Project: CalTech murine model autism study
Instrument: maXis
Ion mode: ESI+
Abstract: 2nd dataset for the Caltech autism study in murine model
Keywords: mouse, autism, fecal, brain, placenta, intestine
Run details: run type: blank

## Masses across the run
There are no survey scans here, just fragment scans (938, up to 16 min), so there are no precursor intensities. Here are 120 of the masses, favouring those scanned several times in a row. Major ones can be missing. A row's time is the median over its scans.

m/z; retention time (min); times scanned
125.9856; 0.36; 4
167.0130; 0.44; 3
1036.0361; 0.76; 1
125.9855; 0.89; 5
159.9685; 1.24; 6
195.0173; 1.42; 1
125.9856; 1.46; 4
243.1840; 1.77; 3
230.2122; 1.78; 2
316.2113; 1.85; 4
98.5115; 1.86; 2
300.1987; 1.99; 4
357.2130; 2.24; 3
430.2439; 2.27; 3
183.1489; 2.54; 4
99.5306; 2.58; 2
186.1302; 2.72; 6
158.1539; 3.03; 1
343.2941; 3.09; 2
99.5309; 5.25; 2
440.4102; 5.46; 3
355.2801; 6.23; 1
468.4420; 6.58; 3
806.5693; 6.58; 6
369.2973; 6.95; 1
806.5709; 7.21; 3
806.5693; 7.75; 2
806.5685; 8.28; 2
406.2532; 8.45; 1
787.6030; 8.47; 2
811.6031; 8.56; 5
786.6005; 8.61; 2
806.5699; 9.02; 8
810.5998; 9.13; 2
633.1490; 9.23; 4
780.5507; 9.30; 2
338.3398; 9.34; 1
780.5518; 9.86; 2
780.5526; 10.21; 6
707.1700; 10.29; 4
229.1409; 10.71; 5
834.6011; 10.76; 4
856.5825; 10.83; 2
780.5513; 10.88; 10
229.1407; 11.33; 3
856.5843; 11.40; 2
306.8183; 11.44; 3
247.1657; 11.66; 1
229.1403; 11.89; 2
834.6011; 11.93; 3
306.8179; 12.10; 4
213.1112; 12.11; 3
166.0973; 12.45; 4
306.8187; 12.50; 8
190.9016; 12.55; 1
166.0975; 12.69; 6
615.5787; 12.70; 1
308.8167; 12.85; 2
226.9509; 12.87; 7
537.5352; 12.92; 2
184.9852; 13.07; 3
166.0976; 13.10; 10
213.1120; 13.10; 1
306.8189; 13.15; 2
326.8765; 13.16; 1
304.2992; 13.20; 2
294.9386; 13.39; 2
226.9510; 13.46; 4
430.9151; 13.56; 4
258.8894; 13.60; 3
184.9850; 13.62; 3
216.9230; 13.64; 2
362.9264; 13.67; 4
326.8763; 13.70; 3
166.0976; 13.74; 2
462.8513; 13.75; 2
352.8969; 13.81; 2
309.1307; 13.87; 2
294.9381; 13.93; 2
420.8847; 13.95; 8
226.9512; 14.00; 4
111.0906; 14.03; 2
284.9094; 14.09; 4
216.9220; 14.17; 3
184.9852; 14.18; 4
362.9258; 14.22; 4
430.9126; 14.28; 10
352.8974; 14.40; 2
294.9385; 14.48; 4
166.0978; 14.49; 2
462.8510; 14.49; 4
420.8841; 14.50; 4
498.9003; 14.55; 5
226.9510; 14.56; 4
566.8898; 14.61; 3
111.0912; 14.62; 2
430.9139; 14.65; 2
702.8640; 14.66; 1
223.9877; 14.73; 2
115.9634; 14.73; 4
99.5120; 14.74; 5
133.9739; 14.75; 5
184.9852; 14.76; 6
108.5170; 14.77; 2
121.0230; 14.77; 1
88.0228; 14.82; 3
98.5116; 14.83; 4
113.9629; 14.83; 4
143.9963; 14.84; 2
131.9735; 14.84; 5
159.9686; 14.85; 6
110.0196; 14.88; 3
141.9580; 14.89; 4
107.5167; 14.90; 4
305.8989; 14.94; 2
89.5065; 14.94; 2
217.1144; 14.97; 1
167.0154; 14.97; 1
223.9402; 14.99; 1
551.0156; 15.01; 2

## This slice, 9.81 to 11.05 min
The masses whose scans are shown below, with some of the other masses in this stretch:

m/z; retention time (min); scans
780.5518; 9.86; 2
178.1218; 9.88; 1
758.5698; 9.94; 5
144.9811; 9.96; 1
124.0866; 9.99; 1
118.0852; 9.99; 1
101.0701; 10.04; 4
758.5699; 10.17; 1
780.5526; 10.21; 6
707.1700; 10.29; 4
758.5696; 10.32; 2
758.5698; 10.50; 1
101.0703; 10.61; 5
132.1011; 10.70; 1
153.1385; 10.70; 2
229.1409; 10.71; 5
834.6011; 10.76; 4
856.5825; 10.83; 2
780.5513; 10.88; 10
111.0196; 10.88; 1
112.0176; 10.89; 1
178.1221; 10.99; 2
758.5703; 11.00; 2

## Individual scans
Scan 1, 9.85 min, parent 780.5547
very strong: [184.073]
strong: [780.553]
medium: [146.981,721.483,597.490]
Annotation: Tentative composition C42H80NNaO8P+. Estimated probability 0.62. Class: Glycerophospholipids.
Peak formulas, by exact mass: 146.981 = C2H5NaO4P+ | 597.490 = C39H65O4+ | 780.553 = C42H80NNaO8P+ precursor

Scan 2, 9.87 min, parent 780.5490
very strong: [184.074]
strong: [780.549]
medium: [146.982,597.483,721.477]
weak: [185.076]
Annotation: Tentatively the lipid PC 36:5 (C44H78NO8P, [M+H]+). This scan alone may not settle the call. Estimated probability 0.59.
Peak formulas, by exact mass: 184.074 = C5H15NO4P+ | 721.477 = C41H70O8P+ (loss of C3H9N) | 780.549 = C44H79NO8P+ precursor

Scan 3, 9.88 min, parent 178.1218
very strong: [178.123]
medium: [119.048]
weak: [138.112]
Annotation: Ion formula C11H16NO+; adduct and structure open. This scan alone may not settle the call. Estimated probability 0.91.
Peak formulas, by exact mass: 119.048 = C8H7O+ (loss of C3H9N) | 178.123 = C11H16NO+ precursor

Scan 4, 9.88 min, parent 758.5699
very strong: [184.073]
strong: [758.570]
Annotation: Tentatively the lipid PC 34:2 (C42H80NO8P, [M+H]+). Estimated probability 0.54.
Peak formulas, by exact mass: 184.073 = C5H15NO4P+ | 758.570 = C42H81NO8P+ precursor

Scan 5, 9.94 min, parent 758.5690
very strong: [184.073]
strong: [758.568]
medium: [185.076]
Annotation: Tentatively the lipid PC 34:2 (C42H80NO8P, [M+H]+). Estimated probability 0.54.
Peak formulas, by exact mass: 184.073 = C5H15NO4P+ | 758.568 = C42H81NO8P+ precursor

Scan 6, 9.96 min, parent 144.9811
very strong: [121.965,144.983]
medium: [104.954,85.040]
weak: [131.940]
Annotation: Tentative composition C2H7ClO3P+. This scan alone may not settle the call. Much of the strong signal is not assigned to this ion.

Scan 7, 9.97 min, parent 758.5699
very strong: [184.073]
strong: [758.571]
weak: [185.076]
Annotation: Tentatively the lipid PC 34:2 (C42H80NO8P, [M+H]+). Estimated probability 0.54.
Peak formulas, by exact mass: 184.073 = C5H15NO4P+ | 758.571 = C42H81NO8P+ precursor

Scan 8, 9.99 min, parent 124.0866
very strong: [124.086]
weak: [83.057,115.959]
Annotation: Tentative composition C6H10N3+. This scan alone may not settle the call.

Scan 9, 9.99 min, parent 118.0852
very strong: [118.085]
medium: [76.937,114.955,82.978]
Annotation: Tentative composition C5H12NO2+. This scan alone may not settle the call.

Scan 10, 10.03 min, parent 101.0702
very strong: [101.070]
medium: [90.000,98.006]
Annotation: C4H9N2O+; most likely C4H8N2O as [M+H]+. No structure assigned.

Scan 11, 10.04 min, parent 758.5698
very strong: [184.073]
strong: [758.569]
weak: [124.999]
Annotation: Tentatively the lipid PC 34:2 (C42H80NO8P, [M+H]+). Estimated probability 0.54.
Peak formulas, by exact mass: 124.999 = C2H6O4P+ | 184.073 = C5H15NO4P+ | 758.569 = C42H81NO8P+ precursor

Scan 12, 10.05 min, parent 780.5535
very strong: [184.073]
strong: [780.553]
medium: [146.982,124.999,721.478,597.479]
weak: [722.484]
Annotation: Tentative composition C42H80NNaO8P+. Estimated probability 0.62. Class: Glycerophospholipids.
Peak formulas, by exact mass: 146.982 = C2H5NaO4P+ | 721.478 = C39H71NaO8P+ (loss of C3H9N) | 780.553 = C42H80NNaO8P+ precursor

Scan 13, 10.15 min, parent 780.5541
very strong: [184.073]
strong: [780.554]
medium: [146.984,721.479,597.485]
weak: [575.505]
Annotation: Tentative composition C42H80NNaO8P+. Estimated probability 0.62. Class: Glycerophospholipids.
Peak formulas, by exact mass: 146.984 = C4H4O4P+ | 575.505 = C37H67O4+ | 721.479 = C39H71NaO8P+ (loss of C3H9N) | 780.554 = C42H80NNaO8P+ precursor

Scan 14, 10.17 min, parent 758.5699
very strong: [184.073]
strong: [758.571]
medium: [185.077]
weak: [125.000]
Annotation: Tentatively the lipid PC 34:2 (C42H80NO8P, [M+H]+). Estimated probability 0.54.
Peak formulas, by exact mass: 125.000 = C2H6O4P+ | 184.073 = C5H15NO4P+ | 758.571 = C42H81NO8P+ precursor

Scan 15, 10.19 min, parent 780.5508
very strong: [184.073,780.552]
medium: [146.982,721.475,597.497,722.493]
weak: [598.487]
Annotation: Tentative composition C42H80NNaO8P+. Estimated probability 0.62. Class: Glycerophospholipids.
Peak formulas, by exact mass: 146.982 = C2H5NaO4P+ | 721.475 = C39H71NaO8P+ (loss of C3H9N) | 780.552 = C42H80NNaO8P+ precursor

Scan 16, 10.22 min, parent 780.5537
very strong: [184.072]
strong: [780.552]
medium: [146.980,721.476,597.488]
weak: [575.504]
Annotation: Tentative composition C42H80NNaO8P+. Estimated probability 0.62. Class: Glycerophospholipids.
Peak formulas, by exact mass: 721.476 = C39H71NaO8P+ (loss of C3H9N) | 780.552 = C42H80NNaO8P+ precursor

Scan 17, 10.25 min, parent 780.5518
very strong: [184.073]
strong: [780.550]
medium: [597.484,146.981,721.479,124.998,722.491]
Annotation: Tentative composition C42H80NNaO8P+. Estimated probability 0.62. Class: Glycerophospholipids.
Peak formulas, by exact mass: 146.981 = C2H5NaO4P+ | 721.479 = C39H71NaO8P+ (loss of C3H9N) | 780.550 = C42H80NNaO8P+ precursor

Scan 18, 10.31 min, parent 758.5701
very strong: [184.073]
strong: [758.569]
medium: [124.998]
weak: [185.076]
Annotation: Tentatively the lipid PC 34:2 (C42H80NO8P, [M+H]+). Estimated probability 0.54.
Peak formulas, by exact mass: 124.998 = C2H6O4P+ | 184.073 = C5H15NO4P+ | 758.569 = C42H81NO8P+ precursor

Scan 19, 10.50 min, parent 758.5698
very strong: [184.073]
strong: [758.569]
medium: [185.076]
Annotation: Tentatively the lipid PC 34:2 (C42H80NO8P, [M+H]+). Estimated probability 0.54.
Peak formulas, by exact mass: 184.073 = C5H15NO4P+ | 758.569 = C42H81NO8P+ precursor

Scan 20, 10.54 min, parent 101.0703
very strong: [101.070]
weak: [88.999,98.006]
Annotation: Tentative composition C4H9N2O+. This scan alone may not settle the call.

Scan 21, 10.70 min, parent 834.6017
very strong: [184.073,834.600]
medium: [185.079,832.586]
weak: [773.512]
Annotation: [M+H]+ of PC 40:6, C48H84NO8P. Estimated probability 0.94.
Peak formulas, by exact mass: 184.073 = C5H15NO4P+ | 834.600 = C48H85NO8P+ precursor

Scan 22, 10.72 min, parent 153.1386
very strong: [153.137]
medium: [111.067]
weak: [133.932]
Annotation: Tentative composition C9H17N2+. This scan alone may not settle the call.

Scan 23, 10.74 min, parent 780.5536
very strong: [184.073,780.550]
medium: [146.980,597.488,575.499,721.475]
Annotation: Tentative composition C42H80NNaO8P+. Estimated probability 0.62. Class: Glycerophospholipids.
Peak formulas, by exact mass: 146.980 = C2H5NaO4P+ | 721.475 = C39H71NaO8P+ (loss of C3H9N) | 780.550 = C42H80NNaO8P+ precursor

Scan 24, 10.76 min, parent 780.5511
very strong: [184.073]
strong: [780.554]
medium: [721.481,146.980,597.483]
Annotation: Tentative composition C42H80NNaO8P+. Estimated probability 0.62. Class: Glycerophospholipids.
Peak formulas, by exact mass: 721.481 = C39H71NaO8P+ (loss of C3H9N) | 780.554 = C42H80NNaO8P+ precursor

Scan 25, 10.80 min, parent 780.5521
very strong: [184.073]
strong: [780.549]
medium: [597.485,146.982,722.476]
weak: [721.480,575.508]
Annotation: Tentative composition C42H80NNaO8P+. Estimated probability 0.62. Class: Glycerophospholipids.
Peak formulas, by exact mass: 146.982 = C2H5NaO4P+ | 721.480 = C39H71NaO8P+ (loss of C3H9N) | 722.476 = C38H70NNaO8P+ (loss of C4H10) | 780.549 = C42H80NNaO8P+ precursor

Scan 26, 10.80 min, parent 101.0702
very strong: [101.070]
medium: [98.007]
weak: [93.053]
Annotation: Tentative composition C4H9N2O+. This scan alone may not settle the call.

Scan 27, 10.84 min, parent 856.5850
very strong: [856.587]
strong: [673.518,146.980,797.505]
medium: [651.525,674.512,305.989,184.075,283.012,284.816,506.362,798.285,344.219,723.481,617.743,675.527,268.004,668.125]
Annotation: Elutes with scan 21, and together they fit one molecule, C48H84NO8P, as [M+H]+ there and [M+Na]+ here. Tentatively the lipid PC O-40:7;O (C48H84NO8P, [M+Na]+). Estimated probability 0.57.
Peak formulas, by exact mass: 146.980 = C2H5NaO4P+ | 184.075 = C12H10NO+ | 797.505 = C45H75NaO8P+ (loss of C3H9N) | 856.587 = C48H84NNaO8P+ precursor

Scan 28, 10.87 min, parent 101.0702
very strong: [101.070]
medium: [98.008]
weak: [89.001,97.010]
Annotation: Tentative composition C4H9N2O+. This scan alone may not settle the call.

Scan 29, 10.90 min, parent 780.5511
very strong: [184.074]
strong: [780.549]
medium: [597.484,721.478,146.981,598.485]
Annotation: Tentative composition C42H80NNaO8P+. Estimated probability 0.62. Class: Glycerophospholipids.
Peak formulas, by exact mass: 146.981 = C2H5NaO4P+ | 721.478 = C39H71NaO8P+ (loss of C3H9N) | 780.549 = C42H80NNaO8P+ precursor

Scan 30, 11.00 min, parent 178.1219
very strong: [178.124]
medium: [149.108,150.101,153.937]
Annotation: Ion formula C11H16NO+; adduct and structure open. This scan alone may not settle the call.

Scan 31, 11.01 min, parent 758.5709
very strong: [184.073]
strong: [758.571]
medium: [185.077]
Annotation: Tentatively the lipid PC 34:2 (C42H80NO8P, [M+H]+). Estimated probability 0.54.
Peak formulas, by exact mass: 184.073 = C5H15NO4P+ | 758.571 = C42H81NO8P+ precursor

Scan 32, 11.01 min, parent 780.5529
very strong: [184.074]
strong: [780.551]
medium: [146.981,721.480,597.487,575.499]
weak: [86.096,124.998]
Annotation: Tentative composition C42H80NNaO8P+. Estimated probability 0.62. Class: Glycerophospholipids.
Peak formulas, by exact mass: 86.096 = C5H12N+ | 146.981 = C2H5NaO4P+ | 721.480 = C39H71NaO8P+ (loss of C3H9N) | 780.551 = C42H80NNaO8P+ precursor

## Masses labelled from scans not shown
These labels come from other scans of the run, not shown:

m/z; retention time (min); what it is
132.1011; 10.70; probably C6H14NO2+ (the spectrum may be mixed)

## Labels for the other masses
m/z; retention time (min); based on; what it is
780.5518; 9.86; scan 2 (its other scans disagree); tentatively PC 36:5, C44H78NO8P [M+H]+
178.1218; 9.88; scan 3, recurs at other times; probably C11H16NO+ (perhaps background, or a peak's tail)
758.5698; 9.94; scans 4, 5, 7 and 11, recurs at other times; tentatively PC 34:2, C42H80NO8P [M+H]+ (perhaps background, or a peak's tail)
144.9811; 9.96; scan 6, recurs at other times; tentatively C2H7ClO3P+ (the spectrum may be mixed) (perhaps background, or a peak's tail)
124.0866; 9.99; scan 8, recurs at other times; tentatively C6H10N3+ (perhaps background, or a peak's tail)
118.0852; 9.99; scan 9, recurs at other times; tentatively C5H12NO2+ (perhaps background, or a peak's tail)
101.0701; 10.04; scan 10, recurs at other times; probably C4H8N2O [M+H]+ (perhaps background, or a peak's tail)
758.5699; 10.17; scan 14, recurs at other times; tentatively PC 34:2, C42H80NO8P [M+H]+ (perhaps background, or a peak's tail)
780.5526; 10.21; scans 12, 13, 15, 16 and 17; tentatively C42H80NNaO8P+
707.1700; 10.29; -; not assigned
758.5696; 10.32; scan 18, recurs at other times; tentatively PC 34:2, C42H80NO8P [M+H]+ (perhaps background, or a peak's tail)
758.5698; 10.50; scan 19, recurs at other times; tentatively PC 34:2, C42H80NO8P [M+H]+ (perhaps background, or a peak's tail)
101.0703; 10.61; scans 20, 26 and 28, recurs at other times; tentatively C4H9N2O+ (perhaps background, or a peak's tail)
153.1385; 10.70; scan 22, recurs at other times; tentatively C9H17N2+ (perhaps background, or a peak's tail)
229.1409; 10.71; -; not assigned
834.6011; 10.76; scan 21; PC 40:6, C48H84NO8P [M+H]+
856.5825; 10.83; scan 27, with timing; probably [M+Na]+ of the molecule that gives 834.6011 (PC 40:6)
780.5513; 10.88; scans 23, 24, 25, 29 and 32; tentatively C42H80NNaO8P+
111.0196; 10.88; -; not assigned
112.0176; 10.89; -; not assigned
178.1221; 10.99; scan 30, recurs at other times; probably C11H16NO+ (perhaps background, or a peak's tail)
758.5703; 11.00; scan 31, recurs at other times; tentatively PC 34:2, C42H80NO8P [M+H]+ (perhaps background, or a peak's tail)

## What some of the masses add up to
- At 10.76 min, 2 masses probably come from one molecule, PC 40:6 (C48H84NO8P): 834.6011 [M+H]+ and 856.5825 [M+Na]+.